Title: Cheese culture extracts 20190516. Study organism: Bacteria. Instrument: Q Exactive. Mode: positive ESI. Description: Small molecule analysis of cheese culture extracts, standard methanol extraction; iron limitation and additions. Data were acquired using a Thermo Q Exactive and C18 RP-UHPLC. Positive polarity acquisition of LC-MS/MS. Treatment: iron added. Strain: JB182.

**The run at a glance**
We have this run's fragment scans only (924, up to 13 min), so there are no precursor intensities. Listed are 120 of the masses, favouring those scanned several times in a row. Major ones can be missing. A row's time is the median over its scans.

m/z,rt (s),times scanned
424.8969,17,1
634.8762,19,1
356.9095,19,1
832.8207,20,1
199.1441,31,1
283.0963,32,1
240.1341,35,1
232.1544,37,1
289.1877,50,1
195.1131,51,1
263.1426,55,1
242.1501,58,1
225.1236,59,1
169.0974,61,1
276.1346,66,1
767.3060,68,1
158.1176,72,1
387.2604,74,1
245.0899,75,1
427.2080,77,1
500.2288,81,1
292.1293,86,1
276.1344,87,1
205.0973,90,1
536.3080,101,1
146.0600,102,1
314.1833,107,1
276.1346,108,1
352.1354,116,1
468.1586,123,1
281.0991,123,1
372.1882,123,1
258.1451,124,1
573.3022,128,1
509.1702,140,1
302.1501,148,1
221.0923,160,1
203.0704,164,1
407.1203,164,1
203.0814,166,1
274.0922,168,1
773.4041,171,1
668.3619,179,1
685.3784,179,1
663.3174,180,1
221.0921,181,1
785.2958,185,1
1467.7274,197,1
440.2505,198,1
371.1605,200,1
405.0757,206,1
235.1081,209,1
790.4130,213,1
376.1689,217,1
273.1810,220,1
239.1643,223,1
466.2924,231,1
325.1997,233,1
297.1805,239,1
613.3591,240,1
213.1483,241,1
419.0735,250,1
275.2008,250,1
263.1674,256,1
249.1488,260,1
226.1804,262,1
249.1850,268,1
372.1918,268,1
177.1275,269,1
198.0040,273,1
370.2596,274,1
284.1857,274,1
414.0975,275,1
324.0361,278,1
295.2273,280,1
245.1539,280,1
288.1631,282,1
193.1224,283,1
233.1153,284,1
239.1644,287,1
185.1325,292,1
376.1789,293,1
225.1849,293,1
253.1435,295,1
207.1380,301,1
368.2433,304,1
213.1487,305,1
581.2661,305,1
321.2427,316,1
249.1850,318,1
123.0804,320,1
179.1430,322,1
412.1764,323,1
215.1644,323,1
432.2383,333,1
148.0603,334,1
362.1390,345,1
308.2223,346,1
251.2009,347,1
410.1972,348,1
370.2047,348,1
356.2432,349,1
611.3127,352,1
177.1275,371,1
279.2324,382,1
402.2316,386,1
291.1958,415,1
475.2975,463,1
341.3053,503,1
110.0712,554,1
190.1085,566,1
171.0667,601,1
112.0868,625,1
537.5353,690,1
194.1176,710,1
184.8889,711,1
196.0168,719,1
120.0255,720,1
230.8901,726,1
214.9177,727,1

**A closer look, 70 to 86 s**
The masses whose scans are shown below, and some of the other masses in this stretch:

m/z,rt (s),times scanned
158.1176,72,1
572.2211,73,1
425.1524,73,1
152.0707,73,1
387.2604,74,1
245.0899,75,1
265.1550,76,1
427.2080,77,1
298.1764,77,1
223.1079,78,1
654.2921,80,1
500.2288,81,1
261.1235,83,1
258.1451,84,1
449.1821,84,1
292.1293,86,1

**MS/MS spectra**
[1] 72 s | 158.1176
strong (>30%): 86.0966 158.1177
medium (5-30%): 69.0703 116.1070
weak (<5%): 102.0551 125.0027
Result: Composition C8H16NO2+; not identified further.
Annotated peaks:
  m/z 158.1177 C8H16NO2+ precursor
  m/z 116.1070 C6H14NO+ loss of C2H2O
  m/z 102.0551 C4H8NO2+ loss of C4H8
  m/z 86.0966 C5H12N+ loss of C3H4O2
  m/z 69.0703 C5H9+ loss of C3H7NO2

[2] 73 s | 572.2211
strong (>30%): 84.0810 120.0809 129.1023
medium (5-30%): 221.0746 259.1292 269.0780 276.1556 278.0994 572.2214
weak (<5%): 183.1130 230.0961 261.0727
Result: Fragments with one fitting formula: 129.1023 C6H13N2O+, 120.0809 C8H10N+, 84.0810 C5H10N+. Commonly read as 120.0809 (phenylalanine immonium), 84.0810 (lysine or pipecolate immonium), though other structures fit. No formula scored well. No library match.

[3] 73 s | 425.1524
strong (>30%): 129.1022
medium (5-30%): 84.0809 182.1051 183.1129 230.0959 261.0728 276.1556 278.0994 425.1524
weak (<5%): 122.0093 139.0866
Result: Fragments with one fitting formula: 129.1022 C6H13N2O+, 84.0809 C5H10N+. Commonly read as 84.0809 (lysine or pipecolate immonium), though other structures fit. No formula scored well. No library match.

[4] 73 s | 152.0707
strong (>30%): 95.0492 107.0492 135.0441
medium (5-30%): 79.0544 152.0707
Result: Composition C8H10NO2+; not identified further.
Annotated peaks:
  m/z 152.0707 C8H10NO2+ precursor
  m/z 135.0441 C8H7O2+ loss of NH3
  m/z 107.0492 C7H7O+ loss of CH3NO
  m/z 95.0492 C6H7O+ loss of C2H3NO
  m/z 79.0544 C6H7+ loss of C2H3NO2

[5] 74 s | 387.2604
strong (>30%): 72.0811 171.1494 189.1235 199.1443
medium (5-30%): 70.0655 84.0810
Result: Ion C18H35N4O5+, likely [M+H]+ of C18H34N4O5; structure open.
Candidates for C18H34N4O5 [M+H]+, with the chance of each:
  0.14 CC(NC(=O)C(NC(=O)C(NC(=O)C(N)C(C)C)C(C)C)C(C)C)C(=O)O (in silico)
  0.86 not listed
Annotated peaks:
  m/z 199.1443 C10H19N2O2+
  m/z 189.1235 C8H17N2O3+
  m/z 171.1494 C9H19N2O+
  m/z 84.0810 C5H10N+
  m/z 72.0811 C4H10N+
  m/z 70.0655 C4H8N+

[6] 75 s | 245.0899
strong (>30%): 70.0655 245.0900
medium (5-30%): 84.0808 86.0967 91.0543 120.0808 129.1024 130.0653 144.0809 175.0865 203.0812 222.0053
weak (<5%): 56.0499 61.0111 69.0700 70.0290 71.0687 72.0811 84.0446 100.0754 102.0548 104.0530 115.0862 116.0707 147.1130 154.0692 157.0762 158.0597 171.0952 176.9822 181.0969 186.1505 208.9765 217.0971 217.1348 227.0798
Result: Ion C11H14N2NaO3+, likely [M+Na]+ of C11H14N2O3; structure open. Another ion of the same compound would help confirm this.
Annotated peaks:
  m/z 245.0900 C11H14N2NaO3+ precursor
  m/z 227.0798 C11H12N2NaO2+ loss of H2O
  m/z 203.0812 C11H11N2O2+
  m/z 181.0969 C9H13N2O2+ loss of C2HNaO
  m/z 175.0865 C10H11N2O+ loss of CH3NaO2
  m/z 158.0597 C10H8NO+
  m/z 157.0762 C10H9N2+
  m/z 144.0809 C10H10N+
  m/z 130.0653 C9H8N+
  m/z 120.0808 C8H10N+
  m/z 116.0707 C5H10NO2+
  m/z 115.0862 C5H11N2O+
  m/z 102.0548 C4H8NO2+
  m/z 100.0754 C5H10NO+
  m/z 91.0543 C7H7+
  m/z 86.0967 C5H12N+
  m/z 84.0808 C5H10N+
  m/z 84.0446 C4H6NO+
  m/z 72.0811 C4H10N+
  m/z 70.0655 C4H8N+
  m/z 70.0290 C3H4NO+
  m/z 69.0700 C5H9+
  m/z 56.0499 C3H6N+

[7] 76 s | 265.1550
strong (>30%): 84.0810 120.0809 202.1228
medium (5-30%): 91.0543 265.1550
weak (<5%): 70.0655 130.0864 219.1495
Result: Ion C14H21N2O3+, likely [M+H]+ of C14H20N2O3; structure open.
Candidates for C14H20N2O3 [M+H]+, with the chance of each:
  0.21 2-amino-6-[(2-phenylacetyl)amino]hexanoic acid, NC(CCCCNC(=O)Cc1ccccc1)C(=O)O (in silico)
  0.79 not listed
Annotated peaks:
  m/z 265.1550 C14H21N2O3+ precursor
  m/z 219.1495 C13H19N2O+ loss of CH2O2
  m/z 202.1228 C13H16NO+ loss of CH5NO2
  m/z 130.0864 C6H12NO2+
  m/z 120.0809 C8H10N+
  m/z 91.0543 C7H7+
  m/z 84.0810 C5H10N+
  m/z 70.0655 C4H8N+

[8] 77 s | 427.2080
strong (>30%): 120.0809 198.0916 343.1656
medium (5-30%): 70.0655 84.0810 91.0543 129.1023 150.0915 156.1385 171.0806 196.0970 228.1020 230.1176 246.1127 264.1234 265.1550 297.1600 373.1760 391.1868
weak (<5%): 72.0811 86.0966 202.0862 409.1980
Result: Ion C20H31N2O8+, likely [M+H]+ of C20H30N2O8; structure open. Likely class: Carboxylic acids and derivatives.
Candidates for C20H30N2O8 [M+H]+, with the chance of each:
  0.13 CC(C)C(NC(=O)C(Cc1ccccc1)NCC(=O)C(O)C(O)C(O)CO)C(=O)O (in silico)
  0.87 not listed
Annotated peaks:
  m/z 409.1980 C20H29N2O7+ loss of H2O
  m/z 391.1868 C20H27N2O6+ loss of 2 H2O
  m/z 373.1760 C20H25N2O5+ loss of 3 H2O
  m/z 343.1656 C19H23N2O4+
  m/z 297.1600 C18H21N2O2+
  m/z 265.1550 C14H21N2O3+
  m/z 264.1234 C14H18NO4+
  m/z 246.1127 C14H16NO3+
  m/z 230.1176 C14H16NO2+
  m/z 228.1020 C14H14NO2+
  m/z 202.0862 C12H12NO2+
  m/z 198.0916 C13H12NO+
  m/z 196.0970 C10H14NO3+
  m/z 171.0806 C12H11O+
  m/z 156.1385 C9H18NO+
  m/z 150.0915 C9H12NO+
  m/z 129.1023 C6H13N2O+
  m/z 120.0809 C8H10N+
  m/z 91.0543 C7H7+
  m/z 86.0966 C5H12N+
  m/z 84.0810 C5H10N+
  m/z 72.0811 C4H10N+
  m/z 70.0655 C4H8N+

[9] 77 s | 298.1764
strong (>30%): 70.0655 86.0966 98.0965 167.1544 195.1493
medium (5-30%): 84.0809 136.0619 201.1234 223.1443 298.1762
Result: Ion C14H24N3O4+, likely [M+H]+ of C14H23N3O4; structure open.
Annotated peaks:
  m/z 298.1762 C14H24N3O4+ precursor
  m/z 223.1443 C12H19N2O2+ loss of C2H5NO2
  m/z 201.1234 C9H17N2O3+ loss of C5H7NO
  m/z 195.1493 C11H19N2O+
  m/z 167.1544 C10H19N2+
  m/z 98.0965 C6H12N+
  m/z 86.0966 C5H12N+
  m/z 84.0809 C5H10N+
  m/z 70.0655 C4H8N+

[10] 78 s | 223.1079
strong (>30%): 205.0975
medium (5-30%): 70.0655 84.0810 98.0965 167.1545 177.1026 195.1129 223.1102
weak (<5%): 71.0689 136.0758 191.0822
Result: Appears at about the same time as scan 6, and together they fit one molecule, C11H14N2O3, as [M+Na]+ there and [M+H]+ here. So this ion is probably C11H15N2O3+.
Annotated peaks:
  m/z 223.1102 C11H15N2O3+ precursor
  m/z 205.0975 C11H13N2O2+ loss of H2O
  m/z 195.1129 C10H15N2O2+ loss of CO
  m/z 191.0822 C10H11N2O2+ loss of CH4O
  m/z 177.1026 C10H13N2O+ loss of CH2O2
  m/z 136.0758 C8H10NO+ loss of C3H5NO2
  m/z 98.0965 C6H12N+
  m/z 84.0810 C5H10N+
  m/z 70.0655 C4H8N+

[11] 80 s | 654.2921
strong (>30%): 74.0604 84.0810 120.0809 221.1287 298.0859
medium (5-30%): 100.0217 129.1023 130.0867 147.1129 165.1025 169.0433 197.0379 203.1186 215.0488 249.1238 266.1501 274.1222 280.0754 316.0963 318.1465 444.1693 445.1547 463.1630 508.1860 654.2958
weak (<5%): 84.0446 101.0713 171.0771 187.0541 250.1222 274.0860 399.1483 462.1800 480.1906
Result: Fragments with one fitting formula: 165.1025 C9H13N2O+, 147.1129 C6H15N2O2+, 130.0867 C6H12NO2+, 129.1023 C6H13N2O+, 120.0809 C8H10N+, 84.0810 C5H10N+, 74.0604 C3H8NO+. Commonly read as 120.0809 (phenylalanine immonium), 84.0810 (lysine or pipecolate immonium), though other structures fit. No formula scored well. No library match.

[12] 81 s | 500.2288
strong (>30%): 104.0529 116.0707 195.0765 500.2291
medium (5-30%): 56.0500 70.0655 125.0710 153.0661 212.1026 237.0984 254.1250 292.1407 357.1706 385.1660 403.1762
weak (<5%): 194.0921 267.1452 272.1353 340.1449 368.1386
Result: Ion C20H34N7O6S+, likely [M+H]+ of C20H33N7O6S; structure open.
Annotated peaks:
  m/z 500.2291 C20H34N7O6S+ precursor
  m/z 403.1762 C15H27N6O5S+ loss of C5H7NO
  m/z 385.1660 C15H25N6O4S+
  m/z 368.1386 C15H22N5O4S+
  m/z 357.1706 C14H25N6O3S+
  m/z 340.1449 C14H22N5O3S+
  m/z 292.1407 C13H18N5O3+
  m/z 272.1353 C10H18N5O4+
  m/z 267.1452 C12H19N4O3+
  m/z 254.1250 C10H16N5O3+
  m/z 237.0984 C10H13N4O3+
  m/z 212.1026 C9H14N3O3+
  m/z 195.0765 C9H11N2O3+
  m/z 194.0921 C9H12N3O2+
  m/z 153.0661 C7H9N2O2+
  m/z 125.0710 C6H9N2O+
  m/z 116.0707 C5H10NO2+
  m/z 104.0529 C4H10NS+
  m/z 70.0655 C4H8N+
  m/z 56.0500 C3H6N+

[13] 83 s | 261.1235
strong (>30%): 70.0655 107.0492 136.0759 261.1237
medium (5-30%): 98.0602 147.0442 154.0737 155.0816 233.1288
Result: C14H16N2O3, seen as [M+H]+. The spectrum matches cyclo(tyrosyl-prolyl), O=C1C(Cc2ccc(O)cc2)N=C(O)C2CCCN12 (MSI level 2).
Annotated peaks:
  m/z 261.1237 C14H17N2O3+ precursor
  m/z 233.1288 C13H17N2O2+ loss of CO
  m/z 155.0816 C7H11N2O2+
  m/z 147.0442 C9H7O2+
  m/z 136.0759 C8H10NO+ tyrosine immonium
  m/z 107.0492 C7H7O+ hydroxybenzyl
  m/z 98.0602 C5H8NO+
  m/z 70.0655 C4H8N+ pyrrolinium (proline/pyrrolidine immonium)

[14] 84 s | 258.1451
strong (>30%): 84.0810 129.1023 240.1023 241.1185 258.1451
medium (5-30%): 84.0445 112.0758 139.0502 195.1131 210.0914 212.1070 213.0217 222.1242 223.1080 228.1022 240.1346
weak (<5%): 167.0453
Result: Composition C11H20N3O4+; not identified further.
Annotated peaks:
  m/z 258.1451 C11H20N3O4+ precursor
  m/z 241.1185 C11H17N2O4+ loss of NH3
  m/z 240.1346 C11H18N3O3+ loss of H2O
  m/z 223.1080 C11H15N2O3+ loss of H2O + NH3
  m/z 222.1242 C11H16N3O2+ loss of 2 H2O
  m/z 195.1131 C10H15N2O2+ loss of CH5NO2
  m/z 139.0502 C6H7N2O2+
  m/z 129.1023 C6H13N2O+
  m/z 112.0758 C6H10NO+
  m/z 84.0810 C5H10N+
  m/z 84.0445 C4H6NO+

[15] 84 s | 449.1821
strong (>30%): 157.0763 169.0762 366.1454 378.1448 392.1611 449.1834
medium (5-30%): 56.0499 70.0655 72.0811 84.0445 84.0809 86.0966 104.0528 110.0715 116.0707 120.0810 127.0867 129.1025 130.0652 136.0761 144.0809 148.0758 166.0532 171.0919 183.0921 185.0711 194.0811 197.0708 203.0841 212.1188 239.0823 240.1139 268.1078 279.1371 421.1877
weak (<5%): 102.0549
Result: Ion formula probably C24H25N4O5+. Another ion of the same compound would help confirm this.
Annotated peaks:
  m/z 449.1834 C24H25N4O5+ precursor
  m/z 421.1877 C23H25N4O4+ loss of CO
  m/z 392.1611 C22H22N3O4+ loss of C2H3NO
  m/z 378.1448 C21H20N3O4+ loss of C3H5NO
  m/z 366.1454 C20H20N3O4+ loss of C4H5NO
  m/z 268.1078 C15H14N3O2+
  m/z 240.1139 C14H14N3O+
  m/z 239.0823 C14H11N2O2+
  m/z 212.1188 C13H14N3+
  m/z 197.0708 C12H9N2O+
  m/z 194.0811 C10H12NO3+
  m/z 185.0711 C11H9N2O+
  m/z 183.0921 C12H11N2+
  m/z 171.0919 C11H11N2+
  m/z 169.0762 C11H9N2+
  m/z 166.0532 C11H6N2+•
  m/z 157.0763 C10H9N2+
  m/z 148.0758 C9H10NO+
  m/z 144.0809 C10H10N+
  m/z 136.0761 C8H10NO+
  m/z 130.0652 C9H8N+
  m/z 129.1025 C6H13N2O+
  m/z 127.0867 C6H11N2O+
  m/z 120.0810 C8H10N+
  m/z 116.0707 C5H10NO2+
  m/z 110.0715 C5H8N3+
  m/z 102.0549 C4H8NO2+
  m/z 86.0966 C5H12N+
  m/z 84.0809 C5H10N+
  m/z 84.0445 C4H6NO+
  m/z 72.0811 C4H10N+
  m/z 70.0655 C4H8N+
  m/z 56.0499 C3H6N+

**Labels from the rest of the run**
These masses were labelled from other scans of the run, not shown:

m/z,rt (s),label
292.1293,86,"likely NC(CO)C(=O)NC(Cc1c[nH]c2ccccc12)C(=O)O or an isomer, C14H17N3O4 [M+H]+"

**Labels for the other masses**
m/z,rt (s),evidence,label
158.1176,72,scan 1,C8H16NO2+
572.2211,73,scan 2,no label
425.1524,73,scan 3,no label
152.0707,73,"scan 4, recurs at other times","C8H10NO2+ (perhaps background, or a peak's tail)"
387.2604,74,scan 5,probably C18H34N4O5 [M+H]+
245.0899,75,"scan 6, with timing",probably [M+Na]+ of the molecule that gives 223.1079 (C11H14N2O3)
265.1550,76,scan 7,probably C14H20N2O3 [M+H]+
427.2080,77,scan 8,probably C20H30N2O8 [M+H]+
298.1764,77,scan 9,probably C14H23N3O4 [M+H]+
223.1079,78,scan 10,probably C11H14N2O3 [M+H]+
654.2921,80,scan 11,no label
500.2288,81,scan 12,probably C20H33N7O6S [M+H]+
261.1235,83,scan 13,"putatively cyclo(tyrosyl-prolyl), C14H16N2O3 [M+H]+"
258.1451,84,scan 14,C11H20N3O4+
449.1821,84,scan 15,tentatively C24H25N4O5+

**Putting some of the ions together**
- At 78 s, 2 masses probably come from one molecule, C11H14N2O3: 223.1079 [M+H]+ and 245.0899 [M+Na]+.